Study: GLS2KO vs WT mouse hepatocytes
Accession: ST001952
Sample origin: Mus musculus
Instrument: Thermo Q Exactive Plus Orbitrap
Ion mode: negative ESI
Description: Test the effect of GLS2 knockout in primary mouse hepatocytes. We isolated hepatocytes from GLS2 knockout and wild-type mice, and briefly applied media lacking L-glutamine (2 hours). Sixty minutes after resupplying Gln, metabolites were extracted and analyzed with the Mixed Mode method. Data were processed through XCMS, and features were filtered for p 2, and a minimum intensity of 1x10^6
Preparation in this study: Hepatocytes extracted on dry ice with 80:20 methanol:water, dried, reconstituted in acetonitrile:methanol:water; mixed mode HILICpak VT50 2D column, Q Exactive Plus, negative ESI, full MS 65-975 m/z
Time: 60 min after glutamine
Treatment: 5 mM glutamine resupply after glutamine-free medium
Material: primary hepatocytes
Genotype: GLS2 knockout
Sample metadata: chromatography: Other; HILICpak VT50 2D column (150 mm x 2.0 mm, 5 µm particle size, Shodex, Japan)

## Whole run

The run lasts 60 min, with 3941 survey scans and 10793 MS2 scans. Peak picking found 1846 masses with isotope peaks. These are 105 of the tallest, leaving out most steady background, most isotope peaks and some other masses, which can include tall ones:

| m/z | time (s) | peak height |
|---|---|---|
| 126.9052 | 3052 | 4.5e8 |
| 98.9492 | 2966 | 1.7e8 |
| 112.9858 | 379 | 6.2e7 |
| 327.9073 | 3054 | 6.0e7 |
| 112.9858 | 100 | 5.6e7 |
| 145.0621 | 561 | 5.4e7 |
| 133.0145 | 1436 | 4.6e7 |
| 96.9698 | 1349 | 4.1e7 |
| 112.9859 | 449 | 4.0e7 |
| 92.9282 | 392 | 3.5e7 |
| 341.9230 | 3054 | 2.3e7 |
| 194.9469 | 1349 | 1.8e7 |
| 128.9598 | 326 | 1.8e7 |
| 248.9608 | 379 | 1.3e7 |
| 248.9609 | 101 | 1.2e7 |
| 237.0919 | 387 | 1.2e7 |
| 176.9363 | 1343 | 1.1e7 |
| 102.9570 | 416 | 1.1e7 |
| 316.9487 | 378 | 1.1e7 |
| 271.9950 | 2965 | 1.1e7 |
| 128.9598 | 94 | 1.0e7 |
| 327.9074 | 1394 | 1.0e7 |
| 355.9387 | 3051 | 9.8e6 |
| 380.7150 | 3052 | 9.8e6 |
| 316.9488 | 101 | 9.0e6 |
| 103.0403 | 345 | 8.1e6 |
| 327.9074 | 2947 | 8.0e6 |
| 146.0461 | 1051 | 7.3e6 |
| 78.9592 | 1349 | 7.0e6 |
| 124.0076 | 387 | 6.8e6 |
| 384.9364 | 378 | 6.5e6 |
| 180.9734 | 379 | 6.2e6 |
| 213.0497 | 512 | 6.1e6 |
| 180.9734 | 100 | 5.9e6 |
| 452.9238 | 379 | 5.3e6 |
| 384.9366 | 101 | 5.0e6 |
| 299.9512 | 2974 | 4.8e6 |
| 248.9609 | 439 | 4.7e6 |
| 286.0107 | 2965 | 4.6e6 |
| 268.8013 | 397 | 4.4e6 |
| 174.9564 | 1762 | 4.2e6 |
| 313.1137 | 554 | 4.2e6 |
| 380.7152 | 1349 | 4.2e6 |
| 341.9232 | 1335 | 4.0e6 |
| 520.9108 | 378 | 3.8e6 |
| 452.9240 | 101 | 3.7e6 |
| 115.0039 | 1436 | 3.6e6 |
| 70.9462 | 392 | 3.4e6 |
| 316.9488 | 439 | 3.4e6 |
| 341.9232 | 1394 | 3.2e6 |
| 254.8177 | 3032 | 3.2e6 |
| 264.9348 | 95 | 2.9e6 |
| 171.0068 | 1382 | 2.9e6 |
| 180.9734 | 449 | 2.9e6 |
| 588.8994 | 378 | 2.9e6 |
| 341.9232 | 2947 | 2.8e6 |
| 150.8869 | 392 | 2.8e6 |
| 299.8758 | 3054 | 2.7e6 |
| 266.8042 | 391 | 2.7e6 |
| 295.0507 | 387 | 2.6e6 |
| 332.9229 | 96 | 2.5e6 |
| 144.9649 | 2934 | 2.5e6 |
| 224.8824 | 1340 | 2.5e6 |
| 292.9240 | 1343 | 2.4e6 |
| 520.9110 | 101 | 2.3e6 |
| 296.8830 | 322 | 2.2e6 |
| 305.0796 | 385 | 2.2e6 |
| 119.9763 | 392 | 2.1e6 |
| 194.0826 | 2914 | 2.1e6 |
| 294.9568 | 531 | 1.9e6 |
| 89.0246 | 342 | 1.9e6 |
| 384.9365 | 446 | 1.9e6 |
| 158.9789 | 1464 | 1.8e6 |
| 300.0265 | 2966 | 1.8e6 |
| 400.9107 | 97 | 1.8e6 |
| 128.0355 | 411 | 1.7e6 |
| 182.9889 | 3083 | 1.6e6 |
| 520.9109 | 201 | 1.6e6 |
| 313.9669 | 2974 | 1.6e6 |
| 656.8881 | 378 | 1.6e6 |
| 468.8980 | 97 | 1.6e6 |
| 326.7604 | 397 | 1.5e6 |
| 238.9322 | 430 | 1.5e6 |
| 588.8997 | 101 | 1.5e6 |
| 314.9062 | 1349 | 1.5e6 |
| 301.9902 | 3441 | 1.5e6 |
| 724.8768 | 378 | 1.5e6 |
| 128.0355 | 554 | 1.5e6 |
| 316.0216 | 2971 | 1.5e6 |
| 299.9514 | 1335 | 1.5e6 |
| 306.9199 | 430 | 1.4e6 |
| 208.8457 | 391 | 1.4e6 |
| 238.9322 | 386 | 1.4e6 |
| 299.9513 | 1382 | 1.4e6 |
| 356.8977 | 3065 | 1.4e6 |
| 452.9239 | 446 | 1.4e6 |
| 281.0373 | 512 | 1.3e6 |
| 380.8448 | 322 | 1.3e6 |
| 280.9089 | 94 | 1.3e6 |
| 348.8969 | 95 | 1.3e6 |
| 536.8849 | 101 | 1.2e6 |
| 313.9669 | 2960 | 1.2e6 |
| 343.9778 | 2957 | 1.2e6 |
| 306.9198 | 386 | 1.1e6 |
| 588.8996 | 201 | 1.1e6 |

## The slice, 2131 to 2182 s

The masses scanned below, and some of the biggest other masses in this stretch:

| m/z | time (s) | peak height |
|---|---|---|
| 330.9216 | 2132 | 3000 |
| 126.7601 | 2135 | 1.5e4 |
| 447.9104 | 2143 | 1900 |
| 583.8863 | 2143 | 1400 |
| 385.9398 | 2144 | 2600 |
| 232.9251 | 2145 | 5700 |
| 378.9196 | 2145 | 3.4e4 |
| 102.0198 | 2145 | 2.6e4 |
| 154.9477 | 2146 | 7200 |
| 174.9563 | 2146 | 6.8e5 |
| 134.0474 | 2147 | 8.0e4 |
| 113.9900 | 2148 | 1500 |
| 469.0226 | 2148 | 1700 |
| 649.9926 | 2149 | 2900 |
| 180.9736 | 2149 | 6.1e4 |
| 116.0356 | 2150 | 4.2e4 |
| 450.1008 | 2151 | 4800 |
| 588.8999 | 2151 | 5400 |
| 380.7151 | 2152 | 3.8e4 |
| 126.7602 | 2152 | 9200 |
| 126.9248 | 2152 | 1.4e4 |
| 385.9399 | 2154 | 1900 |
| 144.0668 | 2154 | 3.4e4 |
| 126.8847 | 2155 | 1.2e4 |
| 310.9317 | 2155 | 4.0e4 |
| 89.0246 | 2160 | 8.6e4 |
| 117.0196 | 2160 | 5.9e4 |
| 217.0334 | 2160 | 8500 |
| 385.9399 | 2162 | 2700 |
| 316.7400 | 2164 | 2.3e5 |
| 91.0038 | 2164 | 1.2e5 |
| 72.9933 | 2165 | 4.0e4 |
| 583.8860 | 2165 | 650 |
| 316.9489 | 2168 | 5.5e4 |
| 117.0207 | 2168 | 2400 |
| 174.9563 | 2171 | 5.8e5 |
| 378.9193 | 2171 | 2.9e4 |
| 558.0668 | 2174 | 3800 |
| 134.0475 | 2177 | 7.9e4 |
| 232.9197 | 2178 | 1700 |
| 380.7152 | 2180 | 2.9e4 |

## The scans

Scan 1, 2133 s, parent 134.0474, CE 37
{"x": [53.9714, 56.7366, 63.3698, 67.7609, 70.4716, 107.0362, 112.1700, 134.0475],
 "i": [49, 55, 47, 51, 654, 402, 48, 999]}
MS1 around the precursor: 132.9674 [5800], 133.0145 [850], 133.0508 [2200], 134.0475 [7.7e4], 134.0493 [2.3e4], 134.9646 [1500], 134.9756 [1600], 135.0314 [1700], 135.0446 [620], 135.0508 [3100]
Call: Composition C5H4N5-; not identified further. This scan alone may not settle the call.

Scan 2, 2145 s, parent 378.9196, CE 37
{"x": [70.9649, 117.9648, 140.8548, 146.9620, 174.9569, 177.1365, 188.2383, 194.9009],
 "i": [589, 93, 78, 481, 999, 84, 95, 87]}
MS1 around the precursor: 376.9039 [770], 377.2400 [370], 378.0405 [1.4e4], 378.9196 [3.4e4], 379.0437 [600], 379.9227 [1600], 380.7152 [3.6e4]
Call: Reads as inorganic or metal-containing ion.

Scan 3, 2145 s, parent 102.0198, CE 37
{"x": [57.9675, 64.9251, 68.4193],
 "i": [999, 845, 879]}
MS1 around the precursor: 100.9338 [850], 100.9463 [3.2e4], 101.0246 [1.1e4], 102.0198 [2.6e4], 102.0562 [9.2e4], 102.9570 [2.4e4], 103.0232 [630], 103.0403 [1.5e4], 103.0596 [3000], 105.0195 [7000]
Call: Tentative composition C3H4NO3-. This scan alone may not settle the call. Some main peaks are unassigned, so the spectrum may be mixed. The spectrum may be mixed.

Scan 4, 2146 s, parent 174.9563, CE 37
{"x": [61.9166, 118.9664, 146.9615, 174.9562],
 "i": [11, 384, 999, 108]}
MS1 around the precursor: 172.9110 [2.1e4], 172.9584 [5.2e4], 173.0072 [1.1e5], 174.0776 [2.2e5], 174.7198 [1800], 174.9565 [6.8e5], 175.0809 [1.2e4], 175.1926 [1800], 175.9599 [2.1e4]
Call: Reads as inorganic or metal-containing ion. This scan alone may not settle the call.

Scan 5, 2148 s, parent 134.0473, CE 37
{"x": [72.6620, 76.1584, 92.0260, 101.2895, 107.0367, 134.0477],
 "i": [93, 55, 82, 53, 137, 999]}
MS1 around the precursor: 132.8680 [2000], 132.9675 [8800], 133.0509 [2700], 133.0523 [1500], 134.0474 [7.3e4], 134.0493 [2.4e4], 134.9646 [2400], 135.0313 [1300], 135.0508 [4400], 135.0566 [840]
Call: Tentatively Adenine, Nc1nc[nH]c2ncnc1-2 (C5H5N5, [M-H]-). This scan alone may not settle the call.
Fragment ions:
92.0260 = C4H2N3-
107.0367 = C4H3N4-
134.0477 = C5H4N5- (precursor)
Candidates for C5H5N5 [M-H]-, with the chance of each:
Adenine, Nc1nc[nH]c2ncnc1-2, p=0.51
1H-Pyrazolo[3,4-d]pyrimidin-4-amine, Nc1ncnc2[nH]ncc12, p=0.14
not listed, p=0.35

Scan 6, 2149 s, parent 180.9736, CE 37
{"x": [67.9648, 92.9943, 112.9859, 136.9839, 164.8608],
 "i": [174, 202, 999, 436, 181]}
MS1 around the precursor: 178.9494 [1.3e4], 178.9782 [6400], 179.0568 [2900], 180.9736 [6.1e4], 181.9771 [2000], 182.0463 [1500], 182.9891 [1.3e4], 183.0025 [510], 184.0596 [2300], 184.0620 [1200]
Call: Reads as inorganic or metal-containing ion.

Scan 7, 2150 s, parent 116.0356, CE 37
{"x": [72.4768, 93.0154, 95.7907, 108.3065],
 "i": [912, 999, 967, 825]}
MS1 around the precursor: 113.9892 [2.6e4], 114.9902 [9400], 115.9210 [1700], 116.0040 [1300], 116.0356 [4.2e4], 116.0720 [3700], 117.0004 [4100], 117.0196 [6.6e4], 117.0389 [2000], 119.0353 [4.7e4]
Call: Composition C4H6NO3-; not identified further. This scan alone may not settle the call. Some main peaks are unassigned, so the spectrum may be mixed.

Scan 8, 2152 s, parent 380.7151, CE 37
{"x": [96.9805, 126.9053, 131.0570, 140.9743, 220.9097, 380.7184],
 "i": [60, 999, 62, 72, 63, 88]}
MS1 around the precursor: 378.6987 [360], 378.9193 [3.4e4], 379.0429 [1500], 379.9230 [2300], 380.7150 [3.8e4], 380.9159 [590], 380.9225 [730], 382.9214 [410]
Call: Reads as inorganic or metal-containing ion.

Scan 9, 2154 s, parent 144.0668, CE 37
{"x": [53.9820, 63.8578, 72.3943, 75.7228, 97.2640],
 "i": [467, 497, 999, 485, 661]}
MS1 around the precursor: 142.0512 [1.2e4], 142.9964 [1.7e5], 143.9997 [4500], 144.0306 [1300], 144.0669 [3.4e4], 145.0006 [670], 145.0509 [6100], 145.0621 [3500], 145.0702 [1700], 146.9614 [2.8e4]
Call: Composition C6H10NO3-; not identified further. This scan alone may not settle the call. Some main peaks are unassigned, so the spectrum may be mixed.

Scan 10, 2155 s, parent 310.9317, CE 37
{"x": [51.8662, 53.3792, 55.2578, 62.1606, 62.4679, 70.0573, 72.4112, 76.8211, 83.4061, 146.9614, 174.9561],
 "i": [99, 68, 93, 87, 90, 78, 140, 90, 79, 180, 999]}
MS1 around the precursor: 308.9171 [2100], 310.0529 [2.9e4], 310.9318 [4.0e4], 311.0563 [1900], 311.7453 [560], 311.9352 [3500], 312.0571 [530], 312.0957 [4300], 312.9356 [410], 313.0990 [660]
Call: Reads as inorganic or metal-containing ion. This scan alone may not settle the call.

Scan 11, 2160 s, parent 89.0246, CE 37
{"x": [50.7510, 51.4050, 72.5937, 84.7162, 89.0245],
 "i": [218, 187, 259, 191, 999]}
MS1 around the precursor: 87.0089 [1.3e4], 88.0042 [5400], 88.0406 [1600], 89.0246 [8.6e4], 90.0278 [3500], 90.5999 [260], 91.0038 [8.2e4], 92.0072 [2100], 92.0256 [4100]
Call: Composition C3H5O3-; not identified further. This scan alone may not settle the call.

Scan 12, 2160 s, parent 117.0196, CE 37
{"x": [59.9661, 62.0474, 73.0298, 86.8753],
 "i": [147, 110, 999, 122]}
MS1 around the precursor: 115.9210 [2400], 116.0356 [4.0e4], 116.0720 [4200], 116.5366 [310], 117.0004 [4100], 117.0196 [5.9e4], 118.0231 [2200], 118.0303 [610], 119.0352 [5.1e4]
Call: Ion C4H5O4-, likely [M-H]- of C4H6O4; structure open.
Fragment ions:
73.0298 = C3H5O2-
Candidates for C4H6O4 [M-H]-, with the chance of each:
Succinic acid, O=C(O)CCC(=O)O, p=0.42
2-(2-hydroxyoxiran-2-yl)acetic acid, O=C(O)CC1(O)CO1, p=0.06
Methylmalonic acid, CC(C(=O)O)C(=O)O, p=0.05
not listed, p=0.47

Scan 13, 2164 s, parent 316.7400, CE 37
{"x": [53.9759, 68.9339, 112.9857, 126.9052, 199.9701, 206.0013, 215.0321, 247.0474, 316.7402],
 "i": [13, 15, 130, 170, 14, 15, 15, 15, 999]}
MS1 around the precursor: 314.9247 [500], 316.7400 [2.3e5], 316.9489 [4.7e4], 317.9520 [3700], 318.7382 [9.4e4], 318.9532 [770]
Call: Reads as inorganic or metal-containing ion.

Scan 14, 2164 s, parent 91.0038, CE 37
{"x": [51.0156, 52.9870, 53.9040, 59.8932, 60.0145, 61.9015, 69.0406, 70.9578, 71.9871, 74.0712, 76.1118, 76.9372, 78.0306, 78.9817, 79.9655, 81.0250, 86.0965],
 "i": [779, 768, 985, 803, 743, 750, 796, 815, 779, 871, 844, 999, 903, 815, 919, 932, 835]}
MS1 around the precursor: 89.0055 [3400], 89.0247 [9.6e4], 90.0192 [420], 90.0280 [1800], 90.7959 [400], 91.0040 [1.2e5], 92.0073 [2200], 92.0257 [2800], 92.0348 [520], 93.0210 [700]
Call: Composition C2H3O4-; not identified further. Another ion of the same compound would help confirm this. Some main peaks are unassigned, so the spectrum may be mixed.

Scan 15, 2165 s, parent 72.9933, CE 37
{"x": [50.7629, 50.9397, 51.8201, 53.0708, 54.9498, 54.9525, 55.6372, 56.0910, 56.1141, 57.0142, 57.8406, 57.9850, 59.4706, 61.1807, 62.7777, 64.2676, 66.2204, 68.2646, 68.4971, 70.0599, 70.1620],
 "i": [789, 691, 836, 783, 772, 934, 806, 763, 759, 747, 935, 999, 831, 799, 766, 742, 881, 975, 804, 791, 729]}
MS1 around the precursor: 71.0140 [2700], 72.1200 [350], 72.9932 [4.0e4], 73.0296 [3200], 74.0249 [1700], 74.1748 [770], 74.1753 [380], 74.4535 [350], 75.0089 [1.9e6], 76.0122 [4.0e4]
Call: Ion C2HO3-, likely [M-H]- of C2H2O3; structure open. Some main peaks are unassigned, so the spectrum may be mixed.

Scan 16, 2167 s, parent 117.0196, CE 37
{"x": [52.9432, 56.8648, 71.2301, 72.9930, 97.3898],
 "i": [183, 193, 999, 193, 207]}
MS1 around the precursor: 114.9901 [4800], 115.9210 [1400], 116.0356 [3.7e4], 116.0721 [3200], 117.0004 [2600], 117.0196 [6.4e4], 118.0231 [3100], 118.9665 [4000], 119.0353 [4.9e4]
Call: Composition C4H5O4-; not identified further. This scan alone may not settle the call. Some main peaks are unassigned, so the spectrum may be mixed.

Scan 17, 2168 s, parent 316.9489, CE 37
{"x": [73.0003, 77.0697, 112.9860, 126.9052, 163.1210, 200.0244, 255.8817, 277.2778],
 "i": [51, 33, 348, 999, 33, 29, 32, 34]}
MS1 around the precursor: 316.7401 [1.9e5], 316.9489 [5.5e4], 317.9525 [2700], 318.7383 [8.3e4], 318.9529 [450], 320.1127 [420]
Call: Reads as inorganic or metal-containing ion. The spectrum may be mixed.

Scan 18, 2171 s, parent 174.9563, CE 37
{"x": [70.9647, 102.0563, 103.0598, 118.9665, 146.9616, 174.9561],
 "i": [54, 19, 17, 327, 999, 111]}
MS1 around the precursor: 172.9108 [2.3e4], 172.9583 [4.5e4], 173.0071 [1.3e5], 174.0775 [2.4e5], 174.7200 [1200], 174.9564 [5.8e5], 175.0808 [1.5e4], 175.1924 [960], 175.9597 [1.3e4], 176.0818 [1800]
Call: Reads as inorganic or metal-containing ion.

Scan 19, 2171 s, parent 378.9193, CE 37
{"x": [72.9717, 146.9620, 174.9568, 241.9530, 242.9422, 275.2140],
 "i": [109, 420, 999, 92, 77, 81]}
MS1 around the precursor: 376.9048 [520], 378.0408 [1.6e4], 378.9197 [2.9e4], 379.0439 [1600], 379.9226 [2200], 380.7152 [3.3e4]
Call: Reads as inorganic or metal-containing ion.

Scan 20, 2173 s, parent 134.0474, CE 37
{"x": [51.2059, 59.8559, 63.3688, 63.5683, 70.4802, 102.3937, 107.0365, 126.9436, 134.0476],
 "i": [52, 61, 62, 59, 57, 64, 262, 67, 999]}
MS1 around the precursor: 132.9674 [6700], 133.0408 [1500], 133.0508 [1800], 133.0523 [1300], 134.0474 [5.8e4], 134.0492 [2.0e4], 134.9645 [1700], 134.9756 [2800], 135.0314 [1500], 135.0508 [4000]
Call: Composition C5H4N5-; not identified further. This scan alone may not settle the call.

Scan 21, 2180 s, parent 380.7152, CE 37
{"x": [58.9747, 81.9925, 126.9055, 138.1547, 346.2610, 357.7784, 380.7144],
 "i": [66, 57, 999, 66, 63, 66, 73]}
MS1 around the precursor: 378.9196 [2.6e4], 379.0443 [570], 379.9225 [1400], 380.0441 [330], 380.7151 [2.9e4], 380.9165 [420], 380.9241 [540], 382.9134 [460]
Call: Reads as inorganic or metal-containing ion.

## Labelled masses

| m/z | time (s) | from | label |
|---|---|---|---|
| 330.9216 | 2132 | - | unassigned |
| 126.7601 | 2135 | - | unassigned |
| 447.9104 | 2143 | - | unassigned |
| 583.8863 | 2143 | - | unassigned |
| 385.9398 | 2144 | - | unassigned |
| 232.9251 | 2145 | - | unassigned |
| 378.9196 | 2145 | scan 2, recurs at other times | probably an inorganic or metal-containing ion (perhaps background, or a peak's tail) |
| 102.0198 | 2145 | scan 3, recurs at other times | tentatively C3H4NO3- (the spectrum may be mixed) (perhaps background, or a peak's tail) |
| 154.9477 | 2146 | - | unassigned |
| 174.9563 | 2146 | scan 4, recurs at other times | probably an inorganic or metal-containing ion (perhaps background, or a peak's tail) |
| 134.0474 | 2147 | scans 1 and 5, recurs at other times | tentatively Adenine, C5H5N5 [M-H]- (perhaps background, or a peak's tail) |
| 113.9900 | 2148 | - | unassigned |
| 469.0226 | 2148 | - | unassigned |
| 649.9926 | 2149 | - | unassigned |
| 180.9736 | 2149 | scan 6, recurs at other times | probably an inorganic or metal-containing ion (perhaps background, or a peak's tail) |
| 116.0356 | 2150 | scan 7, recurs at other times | probably C4H6NO3- (the spectrum may be mixed) (perhaps background, or a peak's tail) |
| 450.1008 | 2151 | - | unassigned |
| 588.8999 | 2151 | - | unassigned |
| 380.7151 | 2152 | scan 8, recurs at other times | probably an inorganic or metal-containing ion (perhaps background, or a peak's tail) |
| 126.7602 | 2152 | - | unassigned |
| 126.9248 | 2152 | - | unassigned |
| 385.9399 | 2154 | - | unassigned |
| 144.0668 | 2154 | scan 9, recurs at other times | probably C6H10NO3- (the spectrum may be mixed) (perhaps background, or a peak's tail) |
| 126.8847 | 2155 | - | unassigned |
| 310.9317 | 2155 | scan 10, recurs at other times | probably an inorganic or metal-containing ion (perhaps background, or a peak's tail) |
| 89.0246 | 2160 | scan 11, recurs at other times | probably C3H5O3- (perhaps background, or a peak's tail) |
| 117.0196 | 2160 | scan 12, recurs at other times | probably C4H6O4 [M-H]- (perhaps background, or a peak's tail) |
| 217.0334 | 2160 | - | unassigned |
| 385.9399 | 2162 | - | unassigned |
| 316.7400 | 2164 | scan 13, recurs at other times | probably an inorganic or metal-containing ion (perhaps background, or a peak's tail) |
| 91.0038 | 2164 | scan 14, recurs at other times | probably C2H3O4- (the spectrum may be mixed) (perhaps background, or a peak's tail) |
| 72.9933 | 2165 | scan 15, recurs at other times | probably C2H2O3 [M-H]- (the spectrum may be mixed) (perhaps background, or a peak's tail) |
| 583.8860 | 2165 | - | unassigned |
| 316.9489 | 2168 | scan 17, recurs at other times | probably an inorganic or metal-containing ion (perhaps background, or a peak's tail) |
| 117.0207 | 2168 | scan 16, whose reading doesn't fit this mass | unassigned |
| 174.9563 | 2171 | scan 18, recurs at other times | probably an inorganic or metal-containing ion (perhaps background, or a peak's tail) |
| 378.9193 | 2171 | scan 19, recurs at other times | probably an inorganic or metal-containing ion (perhaps background, or a peak's tail) |
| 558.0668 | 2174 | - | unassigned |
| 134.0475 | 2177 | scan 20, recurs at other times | probably C5H4N5- (perhaps background, or a peak's tail) |
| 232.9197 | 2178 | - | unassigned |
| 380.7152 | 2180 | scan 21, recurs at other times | probably an inorganic or metal-containing ion (perhaps background, or a peak's tail) |